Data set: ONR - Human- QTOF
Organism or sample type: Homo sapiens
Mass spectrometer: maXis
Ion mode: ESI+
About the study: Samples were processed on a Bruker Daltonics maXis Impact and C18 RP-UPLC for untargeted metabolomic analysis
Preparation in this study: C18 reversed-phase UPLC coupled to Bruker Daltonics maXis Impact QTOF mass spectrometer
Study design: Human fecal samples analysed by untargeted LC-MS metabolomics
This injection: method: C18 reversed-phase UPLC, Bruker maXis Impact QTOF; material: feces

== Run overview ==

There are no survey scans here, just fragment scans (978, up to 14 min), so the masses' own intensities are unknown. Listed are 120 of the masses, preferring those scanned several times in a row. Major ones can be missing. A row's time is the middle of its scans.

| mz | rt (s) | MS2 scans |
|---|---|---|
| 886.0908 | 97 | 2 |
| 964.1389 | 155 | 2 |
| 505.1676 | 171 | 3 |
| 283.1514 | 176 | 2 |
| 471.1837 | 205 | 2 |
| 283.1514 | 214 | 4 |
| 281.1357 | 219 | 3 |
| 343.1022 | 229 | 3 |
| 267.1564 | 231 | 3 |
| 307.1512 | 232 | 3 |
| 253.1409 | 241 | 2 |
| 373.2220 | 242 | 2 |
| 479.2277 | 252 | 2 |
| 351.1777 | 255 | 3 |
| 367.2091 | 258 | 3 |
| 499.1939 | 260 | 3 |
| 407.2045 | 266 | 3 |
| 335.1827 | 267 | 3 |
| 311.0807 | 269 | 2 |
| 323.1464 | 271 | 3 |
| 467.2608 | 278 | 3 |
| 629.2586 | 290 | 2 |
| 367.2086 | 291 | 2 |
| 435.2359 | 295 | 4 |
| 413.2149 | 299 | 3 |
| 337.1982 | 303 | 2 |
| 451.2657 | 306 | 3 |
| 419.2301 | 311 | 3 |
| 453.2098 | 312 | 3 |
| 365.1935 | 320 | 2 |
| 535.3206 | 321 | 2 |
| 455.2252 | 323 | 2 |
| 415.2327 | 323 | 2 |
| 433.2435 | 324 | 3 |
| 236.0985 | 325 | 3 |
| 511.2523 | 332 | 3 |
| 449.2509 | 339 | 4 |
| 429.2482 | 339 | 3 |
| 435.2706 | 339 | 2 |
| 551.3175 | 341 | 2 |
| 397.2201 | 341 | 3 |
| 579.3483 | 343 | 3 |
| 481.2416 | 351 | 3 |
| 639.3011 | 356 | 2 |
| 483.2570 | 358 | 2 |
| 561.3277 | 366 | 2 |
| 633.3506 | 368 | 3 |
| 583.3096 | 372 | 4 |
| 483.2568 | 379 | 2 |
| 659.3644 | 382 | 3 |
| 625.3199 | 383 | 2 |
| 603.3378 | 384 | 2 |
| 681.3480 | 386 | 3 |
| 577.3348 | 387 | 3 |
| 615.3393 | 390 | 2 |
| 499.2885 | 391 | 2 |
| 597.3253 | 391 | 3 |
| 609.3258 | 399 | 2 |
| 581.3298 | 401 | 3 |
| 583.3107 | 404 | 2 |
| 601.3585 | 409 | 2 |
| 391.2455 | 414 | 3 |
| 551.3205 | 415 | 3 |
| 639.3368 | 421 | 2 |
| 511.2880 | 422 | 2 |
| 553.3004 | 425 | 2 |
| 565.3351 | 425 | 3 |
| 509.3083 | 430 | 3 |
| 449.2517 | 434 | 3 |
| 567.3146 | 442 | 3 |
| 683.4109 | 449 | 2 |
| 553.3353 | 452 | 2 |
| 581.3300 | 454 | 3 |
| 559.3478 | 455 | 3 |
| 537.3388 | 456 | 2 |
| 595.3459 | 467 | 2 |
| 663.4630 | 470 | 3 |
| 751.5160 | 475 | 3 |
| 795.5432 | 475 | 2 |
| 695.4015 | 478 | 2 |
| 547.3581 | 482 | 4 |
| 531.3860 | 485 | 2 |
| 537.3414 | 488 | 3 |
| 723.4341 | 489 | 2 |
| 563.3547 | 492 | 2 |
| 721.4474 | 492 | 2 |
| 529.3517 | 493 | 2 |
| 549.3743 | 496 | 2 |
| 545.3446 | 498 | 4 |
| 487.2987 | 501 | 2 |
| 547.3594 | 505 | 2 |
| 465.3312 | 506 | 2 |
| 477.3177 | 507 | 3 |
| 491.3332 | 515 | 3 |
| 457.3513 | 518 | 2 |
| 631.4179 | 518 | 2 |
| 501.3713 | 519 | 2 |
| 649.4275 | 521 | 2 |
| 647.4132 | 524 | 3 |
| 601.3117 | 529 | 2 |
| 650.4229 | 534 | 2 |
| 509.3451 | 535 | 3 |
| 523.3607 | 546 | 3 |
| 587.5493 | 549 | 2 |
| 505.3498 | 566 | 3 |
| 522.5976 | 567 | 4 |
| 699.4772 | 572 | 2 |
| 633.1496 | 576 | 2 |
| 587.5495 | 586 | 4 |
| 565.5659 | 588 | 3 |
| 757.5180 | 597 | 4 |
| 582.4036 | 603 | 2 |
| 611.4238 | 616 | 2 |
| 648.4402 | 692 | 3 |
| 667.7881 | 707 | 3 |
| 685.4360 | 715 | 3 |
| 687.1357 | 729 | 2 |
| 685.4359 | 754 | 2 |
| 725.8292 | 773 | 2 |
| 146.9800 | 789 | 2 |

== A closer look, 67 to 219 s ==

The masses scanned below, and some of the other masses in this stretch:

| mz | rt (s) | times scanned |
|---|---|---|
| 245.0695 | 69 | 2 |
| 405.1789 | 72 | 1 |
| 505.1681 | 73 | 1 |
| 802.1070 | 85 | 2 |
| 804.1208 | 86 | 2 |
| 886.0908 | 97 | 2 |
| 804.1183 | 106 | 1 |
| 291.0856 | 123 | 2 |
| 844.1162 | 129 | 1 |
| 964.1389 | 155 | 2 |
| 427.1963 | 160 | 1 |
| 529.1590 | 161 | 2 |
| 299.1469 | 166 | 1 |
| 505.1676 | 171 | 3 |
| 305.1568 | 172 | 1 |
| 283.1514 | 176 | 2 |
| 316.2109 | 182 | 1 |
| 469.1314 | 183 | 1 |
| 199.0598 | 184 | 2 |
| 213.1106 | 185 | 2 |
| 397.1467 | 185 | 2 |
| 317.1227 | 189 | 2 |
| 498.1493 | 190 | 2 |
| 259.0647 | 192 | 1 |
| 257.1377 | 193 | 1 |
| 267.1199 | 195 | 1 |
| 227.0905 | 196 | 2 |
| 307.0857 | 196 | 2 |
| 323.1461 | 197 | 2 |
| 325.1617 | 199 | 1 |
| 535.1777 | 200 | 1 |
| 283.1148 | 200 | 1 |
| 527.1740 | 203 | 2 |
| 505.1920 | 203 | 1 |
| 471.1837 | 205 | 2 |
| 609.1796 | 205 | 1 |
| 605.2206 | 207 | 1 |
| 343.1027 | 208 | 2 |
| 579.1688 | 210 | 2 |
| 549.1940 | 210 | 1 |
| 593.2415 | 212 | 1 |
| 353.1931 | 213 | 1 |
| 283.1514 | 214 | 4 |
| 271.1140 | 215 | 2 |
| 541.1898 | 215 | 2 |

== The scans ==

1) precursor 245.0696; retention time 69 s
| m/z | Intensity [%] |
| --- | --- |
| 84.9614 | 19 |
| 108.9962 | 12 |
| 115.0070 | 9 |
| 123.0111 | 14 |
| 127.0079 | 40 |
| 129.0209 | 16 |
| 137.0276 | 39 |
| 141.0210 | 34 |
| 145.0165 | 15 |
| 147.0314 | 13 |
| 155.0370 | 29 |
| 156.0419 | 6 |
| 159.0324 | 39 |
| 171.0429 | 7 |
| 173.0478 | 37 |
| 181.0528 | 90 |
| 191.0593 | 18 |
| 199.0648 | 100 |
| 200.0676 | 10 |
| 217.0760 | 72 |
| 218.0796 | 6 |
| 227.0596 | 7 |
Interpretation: Neutral losses: CH2O2 to 199.0648, CH2O2 + H2O to 181.0528. Formula candidates: C7H19O5P2+, score 0.15; C8H13N4O3S+, score 0.08. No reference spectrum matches.

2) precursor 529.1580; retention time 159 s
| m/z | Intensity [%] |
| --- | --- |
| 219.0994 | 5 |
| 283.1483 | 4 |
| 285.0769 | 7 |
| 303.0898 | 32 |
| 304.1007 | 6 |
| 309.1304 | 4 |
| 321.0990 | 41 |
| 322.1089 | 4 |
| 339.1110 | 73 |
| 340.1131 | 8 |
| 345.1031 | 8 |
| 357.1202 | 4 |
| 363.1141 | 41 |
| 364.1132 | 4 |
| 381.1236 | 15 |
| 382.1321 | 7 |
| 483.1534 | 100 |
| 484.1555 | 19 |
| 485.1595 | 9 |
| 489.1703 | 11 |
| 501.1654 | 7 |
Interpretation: Neutral losses: CH2O2 to 483.1534. Formula candidates: C24H25N4O10+, score 0.18. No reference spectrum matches.

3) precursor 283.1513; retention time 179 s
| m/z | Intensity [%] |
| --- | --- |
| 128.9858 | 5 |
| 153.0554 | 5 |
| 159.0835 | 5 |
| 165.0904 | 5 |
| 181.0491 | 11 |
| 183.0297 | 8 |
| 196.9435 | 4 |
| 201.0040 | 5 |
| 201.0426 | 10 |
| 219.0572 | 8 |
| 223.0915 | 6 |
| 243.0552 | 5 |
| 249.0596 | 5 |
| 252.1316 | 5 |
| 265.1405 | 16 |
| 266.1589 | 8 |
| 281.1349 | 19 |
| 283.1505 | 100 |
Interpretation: Tentative composition C13H24NaO5+. This scan alone may not settle the call.

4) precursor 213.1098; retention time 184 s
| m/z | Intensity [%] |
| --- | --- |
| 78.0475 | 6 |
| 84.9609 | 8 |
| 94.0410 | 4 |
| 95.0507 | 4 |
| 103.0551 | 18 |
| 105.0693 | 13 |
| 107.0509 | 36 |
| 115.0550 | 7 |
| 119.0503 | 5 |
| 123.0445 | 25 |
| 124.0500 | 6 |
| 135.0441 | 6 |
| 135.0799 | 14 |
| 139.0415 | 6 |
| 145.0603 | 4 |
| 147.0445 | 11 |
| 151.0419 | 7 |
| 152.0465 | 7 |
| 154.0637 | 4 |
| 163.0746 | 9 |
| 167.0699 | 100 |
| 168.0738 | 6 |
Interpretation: No confident formula. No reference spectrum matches.

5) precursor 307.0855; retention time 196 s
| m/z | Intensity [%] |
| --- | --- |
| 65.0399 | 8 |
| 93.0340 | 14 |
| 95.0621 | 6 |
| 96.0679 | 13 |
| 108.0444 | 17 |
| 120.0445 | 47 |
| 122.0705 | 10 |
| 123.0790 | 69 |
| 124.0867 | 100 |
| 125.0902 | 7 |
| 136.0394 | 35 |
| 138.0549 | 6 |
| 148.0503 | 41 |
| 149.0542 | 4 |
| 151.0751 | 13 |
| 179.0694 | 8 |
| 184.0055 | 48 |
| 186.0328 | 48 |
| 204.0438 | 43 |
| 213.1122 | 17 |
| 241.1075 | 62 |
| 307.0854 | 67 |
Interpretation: [M+H]+ of C13H14N4O3S, probably Cc1cc(C)nc(NS(=O)(=O)c2ccc(NC=O)cc2)n1. Class: Benzene and substituted derivatives.
Assigned peaks:
  307.0854 C13H15N4O3S+ precursor
  241.1075 C13H13N4O+ (loss of H2O2S)
  213.1122 C12H13N4+ (loss of CH2O3S)
  204.0438 C6H10N3O3S+
  186.0328 C6H8N3O2S+ from *S(=O)(=O)Nc1nc(C)cc(C)n1
  184.0055 C7H6NO3S+ from *S(=O)(=O)c1ccc(NC=O)cc1
  179.0694 C10H11O3+
  151.0751 C9H11O2+
  148.0503 C7H6N3O+
  138.0549 C7H8NO2+
  136.0394 C7H6NO2+
  124.0867 C6H10N3+ from *Nc1nc(C)cc(C)n1
  123.0790 C6H9N3+•
  122.0705 C6H8N3+ from *Nc1nc(C)cc(C)n1
  120.0445 C7H6NO+ from *c1ccc(NC=O)cc1
  108.0444 C6H6NO+
  93.0340 C6H5O+
Structure candidates for C13H14N4O3S [M+H]+, most likely first:
  72% Cc1cc(C)nc(NS(=O)(=O)c2ccc(NC=O)cc2)n1
  28% none of these

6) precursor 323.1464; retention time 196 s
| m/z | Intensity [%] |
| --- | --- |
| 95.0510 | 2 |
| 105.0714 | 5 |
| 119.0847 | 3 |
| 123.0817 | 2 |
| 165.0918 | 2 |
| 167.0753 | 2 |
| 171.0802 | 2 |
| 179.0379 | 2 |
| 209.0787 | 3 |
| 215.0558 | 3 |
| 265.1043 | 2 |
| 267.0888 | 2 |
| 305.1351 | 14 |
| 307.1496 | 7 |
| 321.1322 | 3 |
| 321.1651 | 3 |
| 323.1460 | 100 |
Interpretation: Tentative composition C15H24NaO6+.
Assigned peaks:
  323.1460 C15H24NaO6+ precursor
  305.1351 C15H22NaO5+ (loss of H2O)
  265.1043 C12H18NaO5+ (loss of C3H6O)
  215.0558 C9H11O6+
  209.0787 C9H14NaO4+
  171.0802 C12H11O+
  165.0918 C10H13O2+
  119.0847 C9H11+

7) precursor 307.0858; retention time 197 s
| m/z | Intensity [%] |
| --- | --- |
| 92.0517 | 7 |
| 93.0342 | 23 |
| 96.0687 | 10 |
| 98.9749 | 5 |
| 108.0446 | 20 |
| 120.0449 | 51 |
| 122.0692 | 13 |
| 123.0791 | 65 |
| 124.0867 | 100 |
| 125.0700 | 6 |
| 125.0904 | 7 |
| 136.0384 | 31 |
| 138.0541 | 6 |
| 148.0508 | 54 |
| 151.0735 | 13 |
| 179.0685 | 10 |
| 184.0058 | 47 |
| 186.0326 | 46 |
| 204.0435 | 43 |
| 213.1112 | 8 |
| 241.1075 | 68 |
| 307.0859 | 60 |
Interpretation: [M+H]+ of C13H14N4O3S, probably Cc1cc(C)nc(NS(=O)(=O)c2ccc(NC=O)cc2)n1. Class: Benzene and substituted derivatives.
Assigned peaks:
  307.0859 C13H15N4O3S+ precursor
  241.1075 C13H13N4O+ (loss of H2O2S)
  204.0435 C6H10N3O3S+
  186.0326 C6H8N3O2S+ from *S(=O)(=O)Nc1nc(C)cc(C)n1
  184.0058 C7H6NO3S+ from *S(=O)(=O)c1ccc(NC=O)cc1
  151.0735 C7H9N3O+•
  148.0508 C7H6N3O+
  138.0541 C7H8NO2+
  136.0384 C7H6NO2+
  125.0700 C6H9N2O+
  124.0867 C6H10N3+ from *Nc1nc(C)cc(C)n1
  123.0791 C6H9N3+•
  120.0449 C7H6NO+ from *c1ccc(NC=O)cc1
  108.0446 C6H6NO+
  93.0342 C6H5O+
  92.0517 C3H10NS+
Structure candidates for C13H14N4O3S [M+H]+, most likely first:
  72% Cc1cc(C)nc(NS(=O)(=O)c2ccc(NC=O)cc2)n1
  28% none of these

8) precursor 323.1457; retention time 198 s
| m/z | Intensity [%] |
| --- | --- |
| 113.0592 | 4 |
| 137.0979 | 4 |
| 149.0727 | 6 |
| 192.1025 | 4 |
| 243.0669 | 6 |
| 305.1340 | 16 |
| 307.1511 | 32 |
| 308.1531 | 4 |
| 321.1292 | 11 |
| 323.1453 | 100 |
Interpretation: Tentative composition C15H24NaO6+. This scan alone may not settle the call.

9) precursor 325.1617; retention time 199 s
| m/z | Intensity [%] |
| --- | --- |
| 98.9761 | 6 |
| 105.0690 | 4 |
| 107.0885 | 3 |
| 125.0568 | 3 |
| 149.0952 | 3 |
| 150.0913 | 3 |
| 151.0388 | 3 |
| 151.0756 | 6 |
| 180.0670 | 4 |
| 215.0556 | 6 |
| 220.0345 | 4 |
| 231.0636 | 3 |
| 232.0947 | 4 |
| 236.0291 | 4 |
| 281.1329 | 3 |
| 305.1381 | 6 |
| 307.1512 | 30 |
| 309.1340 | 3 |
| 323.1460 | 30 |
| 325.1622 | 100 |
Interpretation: Ion formula C15H26NaO6+; adduct and structure open. This scan alone may not settle the call.

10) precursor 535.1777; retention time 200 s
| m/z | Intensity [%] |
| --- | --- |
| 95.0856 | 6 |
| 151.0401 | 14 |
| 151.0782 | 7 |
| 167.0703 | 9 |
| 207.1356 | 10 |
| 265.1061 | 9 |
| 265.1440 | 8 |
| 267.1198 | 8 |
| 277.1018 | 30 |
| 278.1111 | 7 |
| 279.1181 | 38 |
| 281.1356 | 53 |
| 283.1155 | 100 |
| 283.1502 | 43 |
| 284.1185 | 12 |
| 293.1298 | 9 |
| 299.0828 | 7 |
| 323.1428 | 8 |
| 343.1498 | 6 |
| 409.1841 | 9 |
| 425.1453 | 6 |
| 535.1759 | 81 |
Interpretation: Low-mass fragments fit 95.0856 C7H11+. Formula candidates: C21H31N2O14+, score 0.13. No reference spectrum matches.

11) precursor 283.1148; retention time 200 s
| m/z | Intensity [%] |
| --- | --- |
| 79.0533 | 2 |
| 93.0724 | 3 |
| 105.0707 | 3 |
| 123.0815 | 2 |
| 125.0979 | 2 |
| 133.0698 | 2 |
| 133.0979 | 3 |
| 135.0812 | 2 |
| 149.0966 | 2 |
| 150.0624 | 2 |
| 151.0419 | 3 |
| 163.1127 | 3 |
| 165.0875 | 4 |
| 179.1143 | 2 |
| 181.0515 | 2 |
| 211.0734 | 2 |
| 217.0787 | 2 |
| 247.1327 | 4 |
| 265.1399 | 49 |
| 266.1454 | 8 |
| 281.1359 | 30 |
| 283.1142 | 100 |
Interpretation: Low-mass fragments fit 105.0707 C8H9+. No confident formula. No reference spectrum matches.

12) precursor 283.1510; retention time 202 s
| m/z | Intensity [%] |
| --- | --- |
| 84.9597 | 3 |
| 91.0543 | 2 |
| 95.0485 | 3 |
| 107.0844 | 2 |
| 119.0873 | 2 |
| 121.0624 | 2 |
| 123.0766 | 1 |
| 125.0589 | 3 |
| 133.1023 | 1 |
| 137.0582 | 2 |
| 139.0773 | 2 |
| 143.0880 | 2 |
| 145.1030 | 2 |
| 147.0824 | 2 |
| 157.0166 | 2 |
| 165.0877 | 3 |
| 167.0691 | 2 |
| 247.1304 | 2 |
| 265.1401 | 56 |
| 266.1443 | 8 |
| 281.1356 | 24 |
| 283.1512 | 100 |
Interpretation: Tentative composition C13H24NaO5+. Possibly formed in the source.
Assigned peaks:
  283.1512 C13H24NaO5+ precursor
  265.1401 C13H22NaO4+ (loss of H2O)
  165.0877 C8H14NaO2+
  125.0589 C7H9O2+
  95.0485 C6H7O+

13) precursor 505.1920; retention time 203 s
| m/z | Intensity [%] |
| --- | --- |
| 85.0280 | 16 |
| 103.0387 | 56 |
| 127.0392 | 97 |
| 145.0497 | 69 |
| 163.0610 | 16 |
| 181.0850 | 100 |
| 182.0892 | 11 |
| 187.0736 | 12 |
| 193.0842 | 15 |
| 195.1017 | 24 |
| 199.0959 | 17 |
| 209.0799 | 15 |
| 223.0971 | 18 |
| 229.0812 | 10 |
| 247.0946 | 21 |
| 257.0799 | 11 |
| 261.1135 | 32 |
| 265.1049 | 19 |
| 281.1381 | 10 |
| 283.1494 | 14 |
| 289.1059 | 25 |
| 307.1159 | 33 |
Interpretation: Likely formula C22H32O13 ([M+H]+, ion C22H33O13+).
Assigned peaks:
  307.1159 C16H19O6+
  281.1381 C15H21O5+
  261.1135 C15H17O4+
  257.0799 C15H13O4+
  247.0946 C14H15O4+
  223.0971 C12H15O4+
  209.0799 C11H13O4+
  199.0959 C10H15O4+
  195.1017 C11H15O3+
  181.0850 C10H13O3+
  163.0610 C6H11O5+
  145.0497 C6H9O4+
  127.0392 C6H7O3+
  103.0387 C4H7O3+
  85.0280 C4H5O2+

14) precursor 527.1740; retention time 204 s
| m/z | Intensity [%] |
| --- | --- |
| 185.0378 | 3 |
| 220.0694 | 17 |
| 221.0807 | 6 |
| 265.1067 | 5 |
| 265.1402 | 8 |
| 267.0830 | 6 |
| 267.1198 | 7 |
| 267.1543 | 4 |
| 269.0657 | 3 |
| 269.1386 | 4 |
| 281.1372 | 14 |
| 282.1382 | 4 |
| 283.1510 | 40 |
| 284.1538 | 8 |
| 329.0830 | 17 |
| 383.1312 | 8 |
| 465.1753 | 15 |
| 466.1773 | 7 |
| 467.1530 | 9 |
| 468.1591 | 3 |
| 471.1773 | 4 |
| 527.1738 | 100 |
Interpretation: Elutes with scan 13, and together they fit one molecule, C22H32O13, as [M+H]+ there and [M+Na]+ here. So this ion is probably C22H32NaO13+.
Assigned peaks:
  527.1738 C22H32NaO13+ precursor
  467.1530 C20H28NaO11+ (loss of C2H4O2)
  465.1753 C21H30NaO10+ (loss of CH2O3)
  329.0830 C12H18NaO9+
  283.1510 C13H24NaO5+
  269.1386 C14H21O5+
  269.0657 C12H13O7+
  267.1198 C12H20NaO5+
  267.0830 C11H16NaO6+
  265.1402 C13H22NaO4+
  221.0807 C12H13O4+
  220.0694 C10H13NaO4+•
Structure candidates for C22H32O13 [M+Na]+, most likely first:
  10% COc1cc(CC(O)CO)ccc1OC1OC(COC(=O)CC(C)(O)CC(=O)O)C(O)C(O)C1O (in silico)
  90% none of these

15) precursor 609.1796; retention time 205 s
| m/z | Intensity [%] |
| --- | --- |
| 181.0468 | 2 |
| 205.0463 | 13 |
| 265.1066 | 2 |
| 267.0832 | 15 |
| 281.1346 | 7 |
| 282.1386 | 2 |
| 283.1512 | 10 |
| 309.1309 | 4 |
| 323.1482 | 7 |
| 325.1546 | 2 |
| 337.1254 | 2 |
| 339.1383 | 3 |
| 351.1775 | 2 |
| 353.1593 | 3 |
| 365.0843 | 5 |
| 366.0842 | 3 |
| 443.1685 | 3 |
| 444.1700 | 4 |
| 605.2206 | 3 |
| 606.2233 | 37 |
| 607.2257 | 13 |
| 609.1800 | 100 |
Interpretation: Likely formula C26H34O15 ([M+Na]+, ion C26H34NaO15+).
Assigned peaks:
  609.1800 C26H34NaO15+ precursor
  339.1383 C24H19O2+
  337.1254 C15H22NaO7+
  283.1512 C13H24NaO5+
  267.0832 C11H16NaO6+
  205.0463 C9H10NaO4+
  181.0468 C7H10NaO4+
Structure candidates for C26H34O15 [M+Na]+, most likely first:
  11% COc1cc(C(=O)OCC2OC(Oc3c(OC)cc(C(O)C(O)CO)cc3OC)C(O)C(O)C2O)cc(OC)c1O (in silico)
  10% COc1cc(C(=O)OCC2OC(OC(CO)C(O)c3cc(OC)c(O)c(OC)c3)C(O)C(O)C2O)cc(OC)c1O
  79% none of these

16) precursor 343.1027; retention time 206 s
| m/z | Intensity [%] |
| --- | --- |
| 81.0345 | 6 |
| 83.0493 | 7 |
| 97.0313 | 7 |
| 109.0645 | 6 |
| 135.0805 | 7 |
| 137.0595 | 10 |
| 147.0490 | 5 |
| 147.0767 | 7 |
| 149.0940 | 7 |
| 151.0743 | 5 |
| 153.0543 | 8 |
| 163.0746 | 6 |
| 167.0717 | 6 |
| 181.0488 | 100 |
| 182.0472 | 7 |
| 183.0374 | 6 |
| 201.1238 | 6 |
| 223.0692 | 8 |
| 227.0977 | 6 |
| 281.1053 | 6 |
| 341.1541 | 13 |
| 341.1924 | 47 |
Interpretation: Likely formula C15H18O9 ([M+H]+, ion C15H19O9+).
Assigned peaks:
  181.0488 C9H9O4+
  163.0746 C10H11O2+
  153.0543 C8H9O3+
  151.0743 C9H11O2+
  137.0595 C8H9O2+
  135.0805 C9H11O+
  109.0645 C7H9O+
  83.0493 C5H7O+
  81.0345 C5H5O+

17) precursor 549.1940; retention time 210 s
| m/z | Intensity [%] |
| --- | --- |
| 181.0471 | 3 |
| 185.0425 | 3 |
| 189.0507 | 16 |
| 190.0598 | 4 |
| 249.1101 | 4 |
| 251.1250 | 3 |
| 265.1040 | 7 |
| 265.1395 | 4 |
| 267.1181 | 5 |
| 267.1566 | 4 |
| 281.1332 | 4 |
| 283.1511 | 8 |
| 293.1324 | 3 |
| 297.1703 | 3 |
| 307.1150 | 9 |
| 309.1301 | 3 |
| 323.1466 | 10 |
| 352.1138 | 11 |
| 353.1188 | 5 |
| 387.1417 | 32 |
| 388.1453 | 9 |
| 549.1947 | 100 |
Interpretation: Tentative composition C25H34NaO12+.
Assigned peaks:
  549.1947 C25H34NaO12+ precursor
  387.1417 C19H24NaO7+
  309.1301 C14H22NaO6+
  307.1150 C14H20NaO6+
  297.1703 C16H25O5+
  283.1511 C13H24NaO5+
  281.1332 C22H17+
  267.1566 C13H24NaO4+
  267.1181 C21H15+
  265.1395 C13H22NaO4+
  265.1040 C12H18NaO5+
  251.1250 C12H20NaO4+
  190.0598 C9H11NaO3+•
  189.0507 C9H10NaO3+
  185.0425 C6H10NaO5+
  181.0471 C7H10NaO4+

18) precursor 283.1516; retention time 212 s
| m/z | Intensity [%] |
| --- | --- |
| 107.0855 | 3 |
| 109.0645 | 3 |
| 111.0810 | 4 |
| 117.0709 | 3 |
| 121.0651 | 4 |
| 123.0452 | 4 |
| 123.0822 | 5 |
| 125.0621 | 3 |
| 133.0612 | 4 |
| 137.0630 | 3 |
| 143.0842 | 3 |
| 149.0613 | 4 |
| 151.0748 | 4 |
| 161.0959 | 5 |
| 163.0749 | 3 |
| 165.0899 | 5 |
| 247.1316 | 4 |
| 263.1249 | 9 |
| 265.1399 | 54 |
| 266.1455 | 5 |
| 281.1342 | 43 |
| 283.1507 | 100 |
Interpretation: Tentative composition C13H24NaO5+.

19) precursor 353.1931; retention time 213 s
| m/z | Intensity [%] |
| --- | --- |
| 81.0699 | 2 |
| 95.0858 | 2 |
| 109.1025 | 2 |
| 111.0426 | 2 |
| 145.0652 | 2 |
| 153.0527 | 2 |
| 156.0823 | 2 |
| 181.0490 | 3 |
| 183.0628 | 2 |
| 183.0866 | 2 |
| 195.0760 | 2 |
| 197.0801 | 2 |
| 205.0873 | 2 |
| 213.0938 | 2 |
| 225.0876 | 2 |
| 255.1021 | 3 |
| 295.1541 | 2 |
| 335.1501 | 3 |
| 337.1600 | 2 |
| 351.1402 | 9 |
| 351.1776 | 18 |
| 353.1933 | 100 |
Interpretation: Tentative composition C17H30NaO6+. This scan alone may not settle the call.

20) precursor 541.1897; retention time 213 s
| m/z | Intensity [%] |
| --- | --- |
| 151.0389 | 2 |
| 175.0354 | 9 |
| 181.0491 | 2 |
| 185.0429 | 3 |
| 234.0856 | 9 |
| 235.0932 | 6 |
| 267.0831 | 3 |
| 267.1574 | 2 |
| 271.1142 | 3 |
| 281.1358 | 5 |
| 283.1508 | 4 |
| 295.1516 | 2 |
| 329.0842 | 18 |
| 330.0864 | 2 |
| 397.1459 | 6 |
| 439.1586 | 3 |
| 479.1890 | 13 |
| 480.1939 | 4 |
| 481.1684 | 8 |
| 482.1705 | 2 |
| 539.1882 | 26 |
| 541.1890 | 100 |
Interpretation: Likely formula C23H34O13 ([M+Na]+, ion C23H34NaO13+). Class: Saccharolipids.
Assigned peaks:
  541.1890 C23H34NaO13+ precursor
  481.1684 C21H30NaO11+ (loss of C2H4O2)
  479.1890 C22H32NaO10+ (loss of CH2O3)
  397.1459 C17H26NaO9+
  295.1516 C14H24NaO5+
  283.1508 C13H24NaO5+
  281.1358 C13H22NaO5+
  271.1142 C11H20NaO6+
  267.0831 C11H16NaO6+
  235.0932 C11H16NaO4+
  234.0856 C11H15NaO4+•
  185.0429 C6H10NaO5+
  181.0491 C9H9O4+
  175.0354 C8H8NaO3+
  151.0389 C8H7O3+
Structure candidates for C23H34O13 [M+Na]+, most likely first:
  15% COc1cc(CCCO)cc(OC)c1OC1OC(COC(=O)CC(C)(O)CC(=O)O)C(O)C(O)C1O (in silico)
  85% none of these

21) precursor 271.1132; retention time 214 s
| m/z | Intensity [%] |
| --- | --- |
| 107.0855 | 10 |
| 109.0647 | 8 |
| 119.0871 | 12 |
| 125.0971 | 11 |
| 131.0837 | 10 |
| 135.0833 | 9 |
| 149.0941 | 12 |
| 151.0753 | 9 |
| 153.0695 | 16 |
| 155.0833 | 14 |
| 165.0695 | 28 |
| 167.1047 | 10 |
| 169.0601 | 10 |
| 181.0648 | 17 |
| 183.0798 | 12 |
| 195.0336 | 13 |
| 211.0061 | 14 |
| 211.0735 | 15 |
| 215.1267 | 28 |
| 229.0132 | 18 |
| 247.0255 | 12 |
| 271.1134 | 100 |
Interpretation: Low-mass fragments fit 107.0855 C8H11+. No confident formula. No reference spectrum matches.

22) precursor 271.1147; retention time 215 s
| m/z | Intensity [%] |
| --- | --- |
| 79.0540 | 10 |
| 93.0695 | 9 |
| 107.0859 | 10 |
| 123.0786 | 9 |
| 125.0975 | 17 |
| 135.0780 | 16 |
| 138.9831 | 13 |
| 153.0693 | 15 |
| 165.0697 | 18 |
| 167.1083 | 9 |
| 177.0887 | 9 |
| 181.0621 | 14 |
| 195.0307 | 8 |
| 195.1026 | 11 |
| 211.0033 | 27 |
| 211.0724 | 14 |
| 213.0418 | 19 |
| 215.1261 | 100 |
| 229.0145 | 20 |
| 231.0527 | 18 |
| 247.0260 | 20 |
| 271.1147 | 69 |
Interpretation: Low-mass fragments fit 107.0859 C8H11+, 93.0695 C7H9+, 79.0540 C6H7+. No confident formula. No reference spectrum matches.

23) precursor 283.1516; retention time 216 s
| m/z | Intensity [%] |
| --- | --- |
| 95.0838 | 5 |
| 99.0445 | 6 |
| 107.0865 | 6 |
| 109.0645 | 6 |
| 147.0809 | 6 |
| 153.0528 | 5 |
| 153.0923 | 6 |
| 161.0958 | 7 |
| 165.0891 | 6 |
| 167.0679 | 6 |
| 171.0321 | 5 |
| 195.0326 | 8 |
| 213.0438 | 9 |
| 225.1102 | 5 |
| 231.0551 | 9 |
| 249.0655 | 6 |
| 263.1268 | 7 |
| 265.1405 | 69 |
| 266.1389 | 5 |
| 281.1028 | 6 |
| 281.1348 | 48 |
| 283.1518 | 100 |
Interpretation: Tentative composition C13H24NaO5+.

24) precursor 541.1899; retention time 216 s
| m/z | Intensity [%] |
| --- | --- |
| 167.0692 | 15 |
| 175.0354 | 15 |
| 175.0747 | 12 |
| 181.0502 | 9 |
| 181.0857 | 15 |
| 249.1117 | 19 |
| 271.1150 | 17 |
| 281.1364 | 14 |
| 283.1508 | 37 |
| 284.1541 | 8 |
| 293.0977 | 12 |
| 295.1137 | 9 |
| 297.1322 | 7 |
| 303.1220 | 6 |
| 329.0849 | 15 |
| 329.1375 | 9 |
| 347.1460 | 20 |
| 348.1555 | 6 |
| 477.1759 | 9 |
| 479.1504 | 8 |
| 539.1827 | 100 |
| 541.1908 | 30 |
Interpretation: Likely formula C23H34O13 ([M+Na]+, ion C23H34NaO13+). This scan alone may not settle the call.
Assigned peaks:
  541.1908 C23H34NaO13+ precursor
  479.1504 C21H28NaO11+ (loss of C2H6O2)
  477.1759 C22H30NaO10+ (loss of CH2O2 + H2O)
  347.1460 C17H24NaO6+
  329.1375 C17H22NaO5+
  283.1508 C13H24NaO5+
  271.1150 C11H20NaO6+
  181.0857 C10H13O3+
  181.0502 C9H9O4+
  175.0747 C11H11O2+
  175.0354 C8H8NaO3+
  167.0692 C9H11O3+
Structure candidates for C23H34O13 [M+Na]+, most likely first:
  13% COc1cc(CCCO)cc(OC)c1OC1OC(COC(=O)CC(C)(O)CC(=O)O)C(O)C(O)C1O (in silico)
  87% none of these

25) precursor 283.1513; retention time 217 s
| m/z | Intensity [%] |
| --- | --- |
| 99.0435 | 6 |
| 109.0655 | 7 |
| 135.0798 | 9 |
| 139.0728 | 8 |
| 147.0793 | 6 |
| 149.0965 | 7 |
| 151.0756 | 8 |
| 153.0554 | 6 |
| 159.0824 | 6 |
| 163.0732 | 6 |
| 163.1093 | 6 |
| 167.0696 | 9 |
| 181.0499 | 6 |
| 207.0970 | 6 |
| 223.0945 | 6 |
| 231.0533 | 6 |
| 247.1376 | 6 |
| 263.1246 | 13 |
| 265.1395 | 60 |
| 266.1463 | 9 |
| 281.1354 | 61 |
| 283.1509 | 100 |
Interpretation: Tentative composition C13H24NaO5+. This scan alone may not settle the call.

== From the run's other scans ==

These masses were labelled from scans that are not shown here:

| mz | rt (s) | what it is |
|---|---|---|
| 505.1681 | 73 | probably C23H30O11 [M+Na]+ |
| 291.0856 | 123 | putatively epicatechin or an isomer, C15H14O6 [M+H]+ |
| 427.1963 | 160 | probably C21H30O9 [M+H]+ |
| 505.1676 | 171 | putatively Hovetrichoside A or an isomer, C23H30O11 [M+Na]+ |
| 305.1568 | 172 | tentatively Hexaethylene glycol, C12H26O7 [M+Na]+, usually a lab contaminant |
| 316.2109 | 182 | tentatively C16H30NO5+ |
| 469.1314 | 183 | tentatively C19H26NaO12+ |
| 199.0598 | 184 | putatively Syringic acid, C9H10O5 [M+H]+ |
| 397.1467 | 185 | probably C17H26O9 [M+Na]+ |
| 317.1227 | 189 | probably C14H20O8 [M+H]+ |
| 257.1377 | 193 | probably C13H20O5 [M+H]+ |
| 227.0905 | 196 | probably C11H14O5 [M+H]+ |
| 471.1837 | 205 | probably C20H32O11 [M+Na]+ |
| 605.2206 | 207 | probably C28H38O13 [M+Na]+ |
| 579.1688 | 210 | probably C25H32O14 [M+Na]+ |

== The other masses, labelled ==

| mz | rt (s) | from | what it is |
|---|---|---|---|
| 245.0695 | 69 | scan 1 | unknown |
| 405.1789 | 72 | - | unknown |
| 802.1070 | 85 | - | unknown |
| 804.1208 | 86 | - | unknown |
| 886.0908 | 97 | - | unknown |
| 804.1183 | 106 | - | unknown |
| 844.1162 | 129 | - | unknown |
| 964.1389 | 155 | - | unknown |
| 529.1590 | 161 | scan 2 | unknown |
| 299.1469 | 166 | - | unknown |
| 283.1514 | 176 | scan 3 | tentatively C13H24NaO5+ |
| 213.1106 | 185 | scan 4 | unknown |
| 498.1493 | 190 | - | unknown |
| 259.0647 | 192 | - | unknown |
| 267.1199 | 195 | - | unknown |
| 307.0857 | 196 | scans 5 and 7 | likely Cc1cc(C)nc(NS(=O)(=O)c2ccc(NC=O)cc2)n1, C13H14N4O3S [M+H]+ |
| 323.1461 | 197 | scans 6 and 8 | tentatively C15H24NaO6+ |
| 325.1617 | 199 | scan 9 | probably C15H26NaO6+ |
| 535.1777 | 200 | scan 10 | unknown |
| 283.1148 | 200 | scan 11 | unknown |
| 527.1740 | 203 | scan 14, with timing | probably [M+Na]+ of the molecule that gives 505.1920 (C22H32O13) |
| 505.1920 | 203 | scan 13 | probably C22H32O13 [M+H]+ |
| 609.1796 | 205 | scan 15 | probably C26H34O15 [M+Na]+ |
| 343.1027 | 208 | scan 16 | probably C15H18O9 [M+H]+ |
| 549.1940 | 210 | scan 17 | tentatively C25H34NaO12+ |
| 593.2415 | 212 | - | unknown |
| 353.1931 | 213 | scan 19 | tentatively C17H30NaO6+ |
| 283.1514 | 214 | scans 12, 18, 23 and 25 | tentatively C13H24NaO5+ |
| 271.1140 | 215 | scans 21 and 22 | unknown |
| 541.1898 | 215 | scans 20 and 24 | probably C23H34O13 [M+Na]+ |

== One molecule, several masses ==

- At 203 s, 2 masses probably come from one molecule, C22H32O13: 505.1920 [M+H]+ and 527.1740 [M+Na]+.